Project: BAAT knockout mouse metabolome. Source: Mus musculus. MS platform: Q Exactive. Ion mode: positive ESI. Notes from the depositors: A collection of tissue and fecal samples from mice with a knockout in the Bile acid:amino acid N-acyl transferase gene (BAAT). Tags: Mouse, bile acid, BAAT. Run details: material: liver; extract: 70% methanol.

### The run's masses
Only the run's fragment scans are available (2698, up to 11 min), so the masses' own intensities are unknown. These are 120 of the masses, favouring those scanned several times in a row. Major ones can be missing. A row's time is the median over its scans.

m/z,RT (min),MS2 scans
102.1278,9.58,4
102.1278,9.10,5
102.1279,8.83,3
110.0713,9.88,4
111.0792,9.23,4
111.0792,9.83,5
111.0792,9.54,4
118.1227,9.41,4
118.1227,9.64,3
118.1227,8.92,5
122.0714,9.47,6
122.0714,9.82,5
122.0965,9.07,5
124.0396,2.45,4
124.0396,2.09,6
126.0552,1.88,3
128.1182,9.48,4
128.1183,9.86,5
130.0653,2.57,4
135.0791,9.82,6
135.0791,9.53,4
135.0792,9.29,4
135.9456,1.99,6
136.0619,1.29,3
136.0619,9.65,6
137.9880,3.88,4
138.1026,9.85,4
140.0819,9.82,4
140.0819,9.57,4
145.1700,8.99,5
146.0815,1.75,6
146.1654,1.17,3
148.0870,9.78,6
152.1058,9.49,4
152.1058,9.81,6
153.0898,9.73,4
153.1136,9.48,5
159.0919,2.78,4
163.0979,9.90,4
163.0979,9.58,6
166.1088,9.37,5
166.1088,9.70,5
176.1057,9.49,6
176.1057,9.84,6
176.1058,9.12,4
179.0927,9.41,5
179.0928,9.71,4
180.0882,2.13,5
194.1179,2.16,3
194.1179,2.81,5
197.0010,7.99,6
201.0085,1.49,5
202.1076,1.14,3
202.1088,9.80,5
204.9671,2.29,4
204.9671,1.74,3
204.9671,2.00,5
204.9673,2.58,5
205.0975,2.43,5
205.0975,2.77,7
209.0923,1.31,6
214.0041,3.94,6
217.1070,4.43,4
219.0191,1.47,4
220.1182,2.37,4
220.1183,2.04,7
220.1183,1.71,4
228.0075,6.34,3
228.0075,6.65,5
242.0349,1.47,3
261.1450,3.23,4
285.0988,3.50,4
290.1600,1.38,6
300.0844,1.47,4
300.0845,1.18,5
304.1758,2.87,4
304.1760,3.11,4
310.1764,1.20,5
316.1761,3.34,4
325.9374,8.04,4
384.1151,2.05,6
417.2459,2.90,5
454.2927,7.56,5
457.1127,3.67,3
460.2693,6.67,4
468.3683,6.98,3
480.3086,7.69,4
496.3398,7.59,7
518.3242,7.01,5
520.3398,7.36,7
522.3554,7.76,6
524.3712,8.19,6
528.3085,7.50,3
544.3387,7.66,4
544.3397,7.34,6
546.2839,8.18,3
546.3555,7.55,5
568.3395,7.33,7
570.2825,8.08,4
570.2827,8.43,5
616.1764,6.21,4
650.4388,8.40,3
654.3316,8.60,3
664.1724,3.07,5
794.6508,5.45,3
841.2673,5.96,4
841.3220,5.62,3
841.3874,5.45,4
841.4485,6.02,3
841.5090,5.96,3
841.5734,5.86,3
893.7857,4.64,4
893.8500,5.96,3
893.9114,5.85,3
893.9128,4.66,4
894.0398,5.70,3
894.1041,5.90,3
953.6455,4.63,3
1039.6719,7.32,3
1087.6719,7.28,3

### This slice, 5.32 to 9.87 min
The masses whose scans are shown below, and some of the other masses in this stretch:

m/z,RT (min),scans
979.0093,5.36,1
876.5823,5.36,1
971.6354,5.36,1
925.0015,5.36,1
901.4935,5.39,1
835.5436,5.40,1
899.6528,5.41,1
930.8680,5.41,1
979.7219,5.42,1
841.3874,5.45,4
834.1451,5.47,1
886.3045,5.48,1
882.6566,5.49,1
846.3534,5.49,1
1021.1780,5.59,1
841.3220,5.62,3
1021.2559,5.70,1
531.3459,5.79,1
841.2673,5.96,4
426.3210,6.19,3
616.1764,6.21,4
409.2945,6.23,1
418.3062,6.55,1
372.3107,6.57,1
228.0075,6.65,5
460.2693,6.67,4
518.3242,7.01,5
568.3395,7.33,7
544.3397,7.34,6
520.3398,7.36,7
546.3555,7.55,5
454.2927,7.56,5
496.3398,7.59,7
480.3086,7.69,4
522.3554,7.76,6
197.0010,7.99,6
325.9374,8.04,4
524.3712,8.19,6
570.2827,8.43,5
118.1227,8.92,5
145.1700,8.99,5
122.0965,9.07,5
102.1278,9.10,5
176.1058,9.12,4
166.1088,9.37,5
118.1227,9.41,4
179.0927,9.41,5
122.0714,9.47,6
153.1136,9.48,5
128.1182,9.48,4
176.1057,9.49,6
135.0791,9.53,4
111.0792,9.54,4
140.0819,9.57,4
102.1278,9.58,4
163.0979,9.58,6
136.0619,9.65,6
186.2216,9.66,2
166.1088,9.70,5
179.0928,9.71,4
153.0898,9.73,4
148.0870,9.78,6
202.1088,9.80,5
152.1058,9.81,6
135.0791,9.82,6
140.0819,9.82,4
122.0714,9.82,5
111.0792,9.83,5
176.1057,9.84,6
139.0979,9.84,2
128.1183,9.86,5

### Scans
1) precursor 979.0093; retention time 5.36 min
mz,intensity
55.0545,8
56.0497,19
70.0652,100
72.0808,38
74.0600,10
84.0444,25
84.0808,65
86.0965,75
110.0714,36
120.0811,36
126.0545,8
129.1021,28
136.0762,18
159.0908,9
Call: Low-mass fragments fit 136.0762 C8H10NO+, 110.0714 C5H8N3+, 86.0965 C5H12N+, 84.0808 C5H10N+, 84.0444 C4H6NO+, 74.0600 C3H8NO+, 72.0808 C4H10N+, 70.0652 C4H8N+, 56.0497 C3H6N+, 55.0545 C4H7+. No formula scored well. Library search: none.

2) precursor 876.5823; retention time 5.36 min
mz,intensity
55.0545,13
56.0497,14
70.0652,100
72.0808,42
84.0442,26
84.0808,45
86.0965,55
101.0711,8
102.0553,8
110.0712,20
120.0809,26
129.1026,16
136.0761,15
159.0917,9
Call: Low-mass fragments fit 159.0917 C10H11N2+, 136.0761 C8H10NO+, 110.0712 C5H8N3+, 102.0553 C4H8NO2+, 101.0711 C4H9N2O+, 86.0965 C5H12N+, 84.0808 C5H10N+, 84.0442 C4H6NO+, 72.0808 C4H10N+, 70.0652 C4H8N+, 56.0497 C3H6N+, 55.0545 C4H7+. No formula scored well. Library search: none.

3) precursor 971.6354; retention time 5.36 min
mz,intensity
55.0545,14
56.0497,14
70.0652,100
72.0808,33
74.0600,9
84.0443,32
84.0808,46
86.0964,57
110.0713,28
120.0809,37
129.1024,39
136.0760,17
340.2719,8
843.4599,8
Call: Low-mass fragments fit 136.0760 C8H10NO+, 110.0713 C5H8N3+, 86.0964 C5H12N+, 84.0808 C5H10N+, 84.0443 C4H6NO+, 74.0600 C3H8NO+, 72.0808 C4H10N+, 70.0652 C4H8N+, 56.0497 C3H6N+, 55.0545 C4H7+. No formula scored well. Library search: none.

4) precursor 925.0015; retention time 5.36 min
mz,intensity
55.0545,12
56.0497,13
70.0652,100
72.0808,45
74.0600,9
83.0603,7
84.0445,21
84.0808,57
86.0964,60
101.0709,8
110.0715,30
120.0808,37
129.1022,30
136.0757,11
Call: Low-mass fragments fit 136.0757 C8H10NO+, 110.0715 C5H8N3+, 101.0709 C4H9N2O+, 86.0964 C5H12N+, 84.0808 C5H10N+, 84.0445 C4H6NO+, 83.0603 C4H7N2+, 74.0600 C3H8NO+, 72.0808 C4H10N+, 70.0652 C4H8N+, 56.0497 C3H6N+, 55.0545 C4H7+. No formula scored well. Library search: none.

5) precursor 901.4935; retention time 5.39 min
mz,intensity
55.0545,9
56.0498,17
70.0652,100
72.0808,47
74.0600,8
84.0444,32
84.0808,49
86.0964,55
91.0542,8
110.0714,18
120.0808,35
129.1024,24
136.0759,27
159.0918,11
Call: Low-mass fragments fit 159.0918 C10H11N2+, 136.0759 C8H10NO+, 110.0714 C5H8N3+, 91.0542 C7H7+, 86.0964 C5H12N+, 84.0808 C5H10N+, 84.0444 C4H6NO+, 74.0600 C3H8NO+, 72.0808 C4H10N+, 70.0652 C4H8N+, 56.0498 C3H6N+, 55.0545 C4H7+. No formula scored well. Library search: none.

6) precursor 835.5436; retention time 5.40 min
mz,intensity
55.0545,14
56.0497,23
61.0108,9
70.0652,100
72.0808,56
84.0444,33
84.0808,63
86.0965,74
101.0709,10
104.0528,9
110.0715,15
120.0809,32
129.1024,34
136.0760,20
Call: Low-mass fragments fit 136.0760 C8H10NO+, 110.0715 C5H8N3+, 101.0709 C4H9N2O+, 86.0965 C5H12N+, 84.0808 C5H10N+, 84.0444 C4H6NO+, 72.0808 C4H10N+, 70.0652 C4H8N+, 56.0497 C3H6N+, 55.0545 C4H7+. No formula scored well. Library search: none.

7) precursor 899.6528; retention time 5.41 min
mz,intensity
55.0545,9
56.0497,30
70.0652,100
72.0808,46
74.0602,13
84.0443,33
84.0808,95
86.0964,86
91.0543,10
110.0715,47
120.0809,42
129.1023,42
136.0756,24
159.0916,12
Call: Low-mass fragments fit 159.0916 C10H11N2+, 136.0756 C8H10NO+, 110.0715 C5H8N3+, 91.0543 C7H7+, 86.0964 C5H12N+, 84.0808 C5H10N+, 84.0443 C4H6NO+, 74.0602 C3H8NO+, 72.0808 C4H10N+, 70.0652 C4H8N+, 56.0497 C3H6N+, 55.0545 C4H7+. No formula scored well. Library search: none.

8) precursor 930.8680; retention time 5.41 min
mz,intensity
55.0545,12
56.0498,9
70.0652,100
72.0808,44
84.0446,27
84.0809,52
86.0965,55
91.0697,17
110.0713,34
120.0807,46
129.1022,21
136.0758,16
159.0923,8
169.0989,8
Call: Low-mass fragments fit 159.0923 C10H11N2+, 136.0758 C8H10NO+, 110.0713 C5H8N3+, 86.0965 C5H12N+, 84.0809 C5H10N+, 84.0446 C4H6NO+, 72.0808 C4H10N+, 70.0652 C4H8N+, 56.0498 C3H6N+, 55.0545 C4H7+. No formula scored well. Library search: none.

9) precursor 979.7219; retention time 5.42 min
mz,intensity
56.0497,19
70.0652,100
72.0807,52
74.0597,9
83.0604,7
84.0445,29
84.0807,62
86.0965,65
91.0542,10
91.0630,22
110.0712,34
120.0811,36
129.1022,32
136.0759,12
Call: Low-mass fragments fit 136.0759 C8H10NO+, 110.0712 C5H8N3+, 91.0542 C7H7+, 86.0965 C5H12N+, 84.0807 C5H10N+, 84.0445 C4H6NO+, 83.0604 C4H7N2+, 74.0597 C3H8NO+, 72.0807 C4H10N+, 70.0652 C4H8N+, 56.0497 C3H6N+. No formula scored well. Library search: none.

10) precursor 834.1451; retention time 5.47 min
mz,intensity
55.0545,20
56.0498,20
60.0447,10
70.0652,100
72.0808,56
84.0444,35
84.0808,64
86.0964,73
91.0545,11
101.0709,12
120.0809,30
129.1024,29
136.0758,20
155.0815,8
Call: Low-mass fragments fit 155.0815 C7H11N2O2+, 136.0758 C8H10NO+, 101.0709 C4H9N2O+, 91.0545 C7H7+, 86.0964 C5H12N+, 84.0808 C5H10N+, 84.0444 C4H6NO+, 72.0808 C4H10N+, 70.0652 C4H8N+, 60.0447 C2H6NO+, 56.0498 C3H6N+, 55.0545 C4H7+. No formula scored well. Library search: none.

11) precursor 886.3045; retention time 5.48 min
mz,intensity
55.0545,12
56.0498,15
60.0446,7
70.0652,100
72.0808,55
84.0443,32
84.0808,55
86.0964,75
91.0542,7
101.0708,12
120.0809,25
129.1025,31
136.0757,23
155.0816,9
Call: Low-mass fragments fit 155.0816 C7H11N2O2+, 136.0757 C8H10NO+, 101.0708 C4H9N2O+, 91.0542 C7H7+, 86.0964 C5H12N+, 84.0808 C5H10N+, 84.0443 C4H6NO+, 72.0808 C4H10N+, 70.0652 C4H8N+, 60.0446 C2H6NO+, 56.0498 C3H6N+, 55.0545 C4H7+. No formula scored well. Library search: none.

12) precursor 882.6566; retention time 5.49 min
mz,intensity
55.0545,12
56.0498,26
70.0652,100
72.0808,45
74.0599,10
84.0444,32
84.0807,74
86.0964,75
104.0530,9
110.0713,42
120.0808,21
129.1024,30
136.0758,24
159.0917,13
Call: Low-mass fragments fit 159.0917 C10H11N2+, 136.0758 C8H10NO+, 110.0713 C5H8N3+, 86.0964 C5H12N+, 84.0807 C5H10N+, 84.0444 C4H6NO+, 74.0599 C3H8NO+, 72.0808 C4H10N+, 70.0652 C4H8N+, 56.0498 C3H6N+, 55.0545 C4H7+. No formula scored well. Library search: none.

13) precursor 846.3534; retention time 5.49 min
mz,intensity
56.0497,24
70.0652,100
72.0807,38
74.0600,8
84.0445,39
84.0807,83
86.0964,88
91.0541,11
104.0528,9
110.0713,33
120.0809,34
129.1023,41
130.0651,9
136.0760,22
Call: Low-mass fragments fit 136.0760 C8H10NO+, 130.0651 C9H8N+, 110.0713 C5H8N3+, 91.0541 C7H7+, 86.0964 C5H12N+, 84.0807 C5H10N+, 84.0445 C4H6NO+, 74.0600 C3H8NO+, 72.0807 C4H10N+, 70.0652 C4H8N+, 56.0497 C3H6N+. No formula scored well. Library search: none.

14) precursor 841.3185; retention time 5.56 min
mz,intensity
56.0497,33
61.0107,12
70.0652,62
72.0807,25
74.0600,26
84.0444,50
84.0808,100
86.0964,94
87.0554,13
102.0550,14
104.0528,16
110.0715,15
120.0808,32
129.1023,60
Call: Low-mass fragments fit 110.0715 C5H8N3+, 102.0550 C4H8NO2+, 87.0554 C3H7N2O+, 86.0964 C5H12N+, 84.0808 C5H10N+, 84.0444 C4H6NO+, 74.0600 C3H8NO+, 72.0807 C4H10N+, 70.0652 C4H8N+, 56.0497 C3H6N+. No formula scored well. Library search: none.

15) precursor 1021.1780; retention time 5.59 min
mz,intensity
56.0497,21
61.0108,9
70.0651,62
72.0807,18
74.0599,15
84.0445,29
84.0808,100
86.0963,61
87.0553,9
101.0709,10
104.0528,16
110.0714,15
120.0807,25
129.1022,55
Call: Low-mass fragments fit 110.0714 C5H8N3+, 101.0709 C4H9N2O+, 87.0553 C3H7N2O+, 86.0963 C5H12N+, 84.0808 C5H10N+, 84.0445 C4H6NO+, 74.0599 C3H8NO+, 72.0807 C4H10N+, 70.0651 C4H8N+, 56.0497 C3H6N+. No formula scored well. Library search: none.

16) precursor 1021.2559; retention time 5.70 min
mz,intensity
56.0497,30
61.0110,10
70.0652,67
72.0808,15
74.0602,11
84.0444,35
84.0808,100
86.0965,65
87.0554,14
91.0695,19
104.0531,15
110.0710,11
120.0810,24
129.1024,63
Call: Low-mass fragments fit 110.0710 C5H8N3+, 87.0554 C3H7N2O+, 86.0965 C5H12N+, 84.0808 C5H10N+, 84.0444 C4H6NO+, 74.0602 C3H8NO+, 72.0808 C4H10N+, 70.0652 C4H8N+, 56.0497 C3H6N+. No formula scored well. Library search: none.

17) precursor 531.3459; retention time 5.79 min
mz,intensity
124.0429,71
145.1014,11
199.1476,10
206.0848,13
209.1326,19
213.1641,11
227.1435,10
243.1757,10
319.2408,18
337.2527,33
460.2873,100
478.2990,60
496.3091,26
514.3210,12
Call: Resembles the [M+NH4]+ spectrum of Cys-CA (CC(CCC(=O)NC(CS)C(=O)O)C1CCC2C3C(O)CC4CC(O)CCC4(C)C3CC(O)C12C, m/z 529.3306); the precursor differs by +H2. 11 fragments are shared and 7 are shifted. So [M+NH4]+ of C27H47NO6S. Reads as two more hydrogens (a reduced form). The link is tentative.
Peak assignments:
124.0429 C3H10NO2S+
145.1014 C11H13+
199.1476 C15H19+
206.0848 C8H16NO3S+
213.1641 C16H21+
227.1435 C16H19O+
319.2408 C16H35N2O2S+
460.2873 C27H42NO3S+
478.2990 C27H44NO4S+
496.3091 C27H46NO5S+

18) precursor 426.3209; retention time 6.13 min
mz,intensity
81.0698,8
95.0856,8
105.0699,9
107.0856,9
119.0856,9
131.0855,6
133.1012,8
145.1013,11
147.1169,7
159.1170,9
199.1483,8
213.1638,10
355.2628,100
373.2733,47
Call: cholic acid, C24H40O5, [M+NH4]+, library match (level 2). SMILES C(C)(CCC(=O)O)C1CCC2C3C(O)CC4CC(O)CCC4(C)C3CC(O)C12C.
Peak assignments:
81.0698 C6H9+
95.0856 C7H11+
105.0699 C8H9+
107.0856 C8H11+
119.0856 C9H11+
131.0855 C10H11+
133.1012 C10H13+
145.1013 C11H13+
147.1169 C11H15+
159.1170 C12H15+
199.1483 C15H19+
213.1638 C16H21+
355.2628 C24H35O2+
373.2733 C24H37O3+

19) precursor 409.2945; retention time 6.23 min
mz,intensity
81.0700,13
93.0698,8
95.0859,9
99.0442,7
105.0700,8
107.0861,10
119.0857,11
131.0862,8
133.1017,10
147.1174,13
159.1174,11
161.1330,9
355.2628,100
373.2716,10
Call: Elutes with scan 18, and together they fit one molecule, C24H40O5, as [M+NH4]+ there and [M+H]+ here. Tentative: cholic acid (C24H40O5, [M+H]+), CC(CCC(=O)O)C1CCC2C3C(O)CC4CC(O)CCC4(C)C3CC(O)C12C, or a close isomer. The spectrum does not separate it from Muricholic acid (CC(CCC(=O)O)C1CCC2C3C(O)C(O)C4CC(O)CCC4(C)C3CCC12C).
Peak assignments:
95.0859 C7H11+
105.0700 C8H9+
107.0861 C8H11+
119.0857 C9H11+
131.0862 C10H11+
133.1017 C10H13+
147.1174 C11H15+
159.1174 C12H15+
161.1330 C12H17+
355.2628 C24H35O2+

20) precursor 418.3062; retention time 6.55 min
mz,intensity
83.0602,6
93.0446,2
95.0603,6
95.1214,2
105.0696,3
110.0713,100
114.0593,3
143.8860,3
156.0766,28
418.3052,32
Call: C24H40N3O3+; most likely C24H39N3O3 as [M+H]+. No structure assigned. (p = 0.99).
Peak assignments:
83.0602 C4H7N2+
95.0603 C5H7N2+
110.0713 C5H8N3+
156.0766 C6H10N3O2+
418.3052 precursor

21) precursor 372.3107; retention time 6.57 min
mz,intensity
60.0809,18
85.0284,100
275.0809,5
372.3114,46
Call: The ion is C21H42NO4+. (p = 0.92). Likely class: Fatty Acyls.
Peak assignments:
60.0809 C3H10N+
85.0284 C4H5O2+
372.3114 precursor

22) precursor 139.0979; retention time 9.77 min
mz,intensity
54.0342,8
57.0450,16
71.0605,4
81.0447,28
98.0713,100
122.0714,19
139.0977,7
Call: The ion is C6H11N4+. (p = 1.00).
Peak assignments:
54.0342 C3H4N+
57.0450 C2H5N2+
81.0447 C4H5N2+
98.0713 C4H8N3+
122.0714 C6H8N3+
139.0977 precursor

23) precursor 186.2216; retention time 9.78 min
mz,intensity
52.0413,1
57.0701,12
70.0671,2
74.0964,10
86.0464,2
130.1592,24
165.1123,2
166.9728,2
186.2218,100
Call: The ion is C12H28N+. (p = 1.00). Likely class: Organonitrogen compounds.
Peak assignments:
57.0701 C4H9+
74.0964 C4H12N+
130.1592 C8H20N+
186.2218 precursor

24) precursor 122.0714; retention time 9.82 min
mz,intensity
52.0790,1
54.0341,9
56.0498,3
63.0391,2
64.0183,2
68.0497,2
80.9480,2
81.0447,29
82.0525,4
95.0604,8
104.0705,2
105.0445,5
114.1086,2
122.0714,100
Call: The ion is C6H8N3+. (p = 1.00).
Peak assignments:
54.0341 C3H4N+
56.0498 C3H6N+
64.0183 C4H2N+
68.0497 C4H6N+
81.0447 C4H5N2+
95.0604 C5H7N2+
105.0445 C6H5N2+
122.0714 precursor

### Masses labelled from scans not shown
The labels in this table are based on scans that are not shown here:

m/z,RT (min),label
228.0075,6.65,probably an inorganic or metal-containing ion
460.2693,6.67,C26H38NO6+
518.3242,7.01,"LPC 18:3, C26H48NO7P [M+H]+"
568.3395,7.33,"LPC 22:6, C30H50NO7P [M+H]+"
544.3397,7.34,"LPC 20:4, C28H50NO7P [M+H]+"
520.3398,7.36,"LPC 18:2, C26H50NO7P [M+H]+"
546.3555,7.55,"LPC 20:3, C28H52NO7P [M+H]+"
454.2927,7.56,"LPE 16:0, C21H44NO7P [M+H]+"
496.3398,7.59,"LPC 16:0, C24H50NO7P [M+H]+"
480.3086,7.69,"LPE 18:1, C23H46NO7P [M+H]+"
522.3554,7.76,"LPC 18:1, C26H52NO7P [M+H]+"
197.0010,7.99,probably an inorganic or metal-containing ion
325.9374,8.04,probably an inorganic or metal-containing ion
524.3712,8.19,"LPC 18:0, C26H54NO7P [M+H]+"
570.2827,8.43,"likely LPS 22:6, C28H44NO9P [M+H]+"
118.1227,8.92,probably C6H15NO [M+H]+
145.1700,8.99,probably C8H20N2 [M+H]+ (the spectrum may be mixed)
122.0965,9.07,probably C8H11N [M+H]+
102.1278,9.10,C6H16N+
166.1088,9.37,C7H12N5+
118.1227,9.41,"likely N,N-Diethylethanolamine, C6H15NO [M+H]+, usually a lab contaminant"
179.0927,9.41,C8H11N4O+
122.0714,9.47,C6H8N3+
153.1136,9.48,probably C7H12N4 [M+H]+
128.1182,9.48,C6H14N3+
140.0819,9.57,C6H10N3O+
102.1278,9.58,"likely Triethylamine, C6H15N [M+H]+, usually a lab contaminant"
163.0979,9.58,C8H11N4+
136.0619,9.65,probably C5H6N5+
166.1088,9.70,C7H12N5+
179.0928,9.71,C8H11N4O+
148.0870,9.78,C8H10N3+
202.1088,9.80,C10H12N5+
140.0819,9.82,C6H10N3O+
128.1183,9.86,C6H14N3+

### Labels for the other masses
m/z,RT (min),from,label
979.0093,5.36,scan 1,not assigned
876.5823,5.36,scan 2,not assigned
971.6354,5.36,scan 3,not assigned
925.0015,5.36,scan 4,not assigned
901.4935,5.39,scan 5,not assigned
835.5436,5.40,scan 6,not assigned
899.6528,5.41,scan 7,not assigned
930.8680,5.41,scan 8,not assigned
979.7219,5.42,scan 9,not assigned
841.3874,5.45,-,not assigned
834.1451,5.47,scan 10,not assigned
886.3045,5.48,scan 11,not assigned
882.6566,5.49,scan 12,not assigned
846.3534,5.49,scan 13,not assigned
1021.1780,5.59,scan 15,not assigned
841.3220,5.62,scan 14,not assigned
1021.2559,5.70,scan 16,not assigned
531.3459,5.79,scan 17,probably C27H47NO6S [M+NH4]+
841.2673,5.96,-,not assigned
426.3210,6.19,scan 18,"putatively cholic acid, C24H40O5 [M+NH4]+"
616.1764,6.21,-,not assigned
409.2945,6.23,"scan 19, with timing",probably [M+H]+ of the molecule that gives 426.3210 (putatively cholic acid)
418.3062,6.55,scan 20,probably C24H39N3O3 [M+H]+
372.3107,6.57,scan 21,C21H42NO4+
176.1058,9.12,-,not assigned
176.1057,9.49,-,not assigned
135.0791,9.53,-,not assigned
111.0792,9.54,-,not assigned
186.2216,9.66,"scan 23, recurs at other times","C12H28N+ (perhaps background, or a peak's tail)"
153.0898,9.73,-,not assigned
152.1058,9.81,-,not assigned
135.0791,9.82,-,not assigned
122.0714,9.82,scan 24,C6H8N3+
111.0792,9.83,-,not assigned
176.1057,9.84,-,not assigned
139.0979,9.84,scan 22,C6H11N4+

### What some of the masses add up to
- At 6.19 min, 2 masses probably come from one molecule, putatively cholic acid (C24H40O5): 426.3210 [M+NH4]+ and 409.2945 [M+H]+.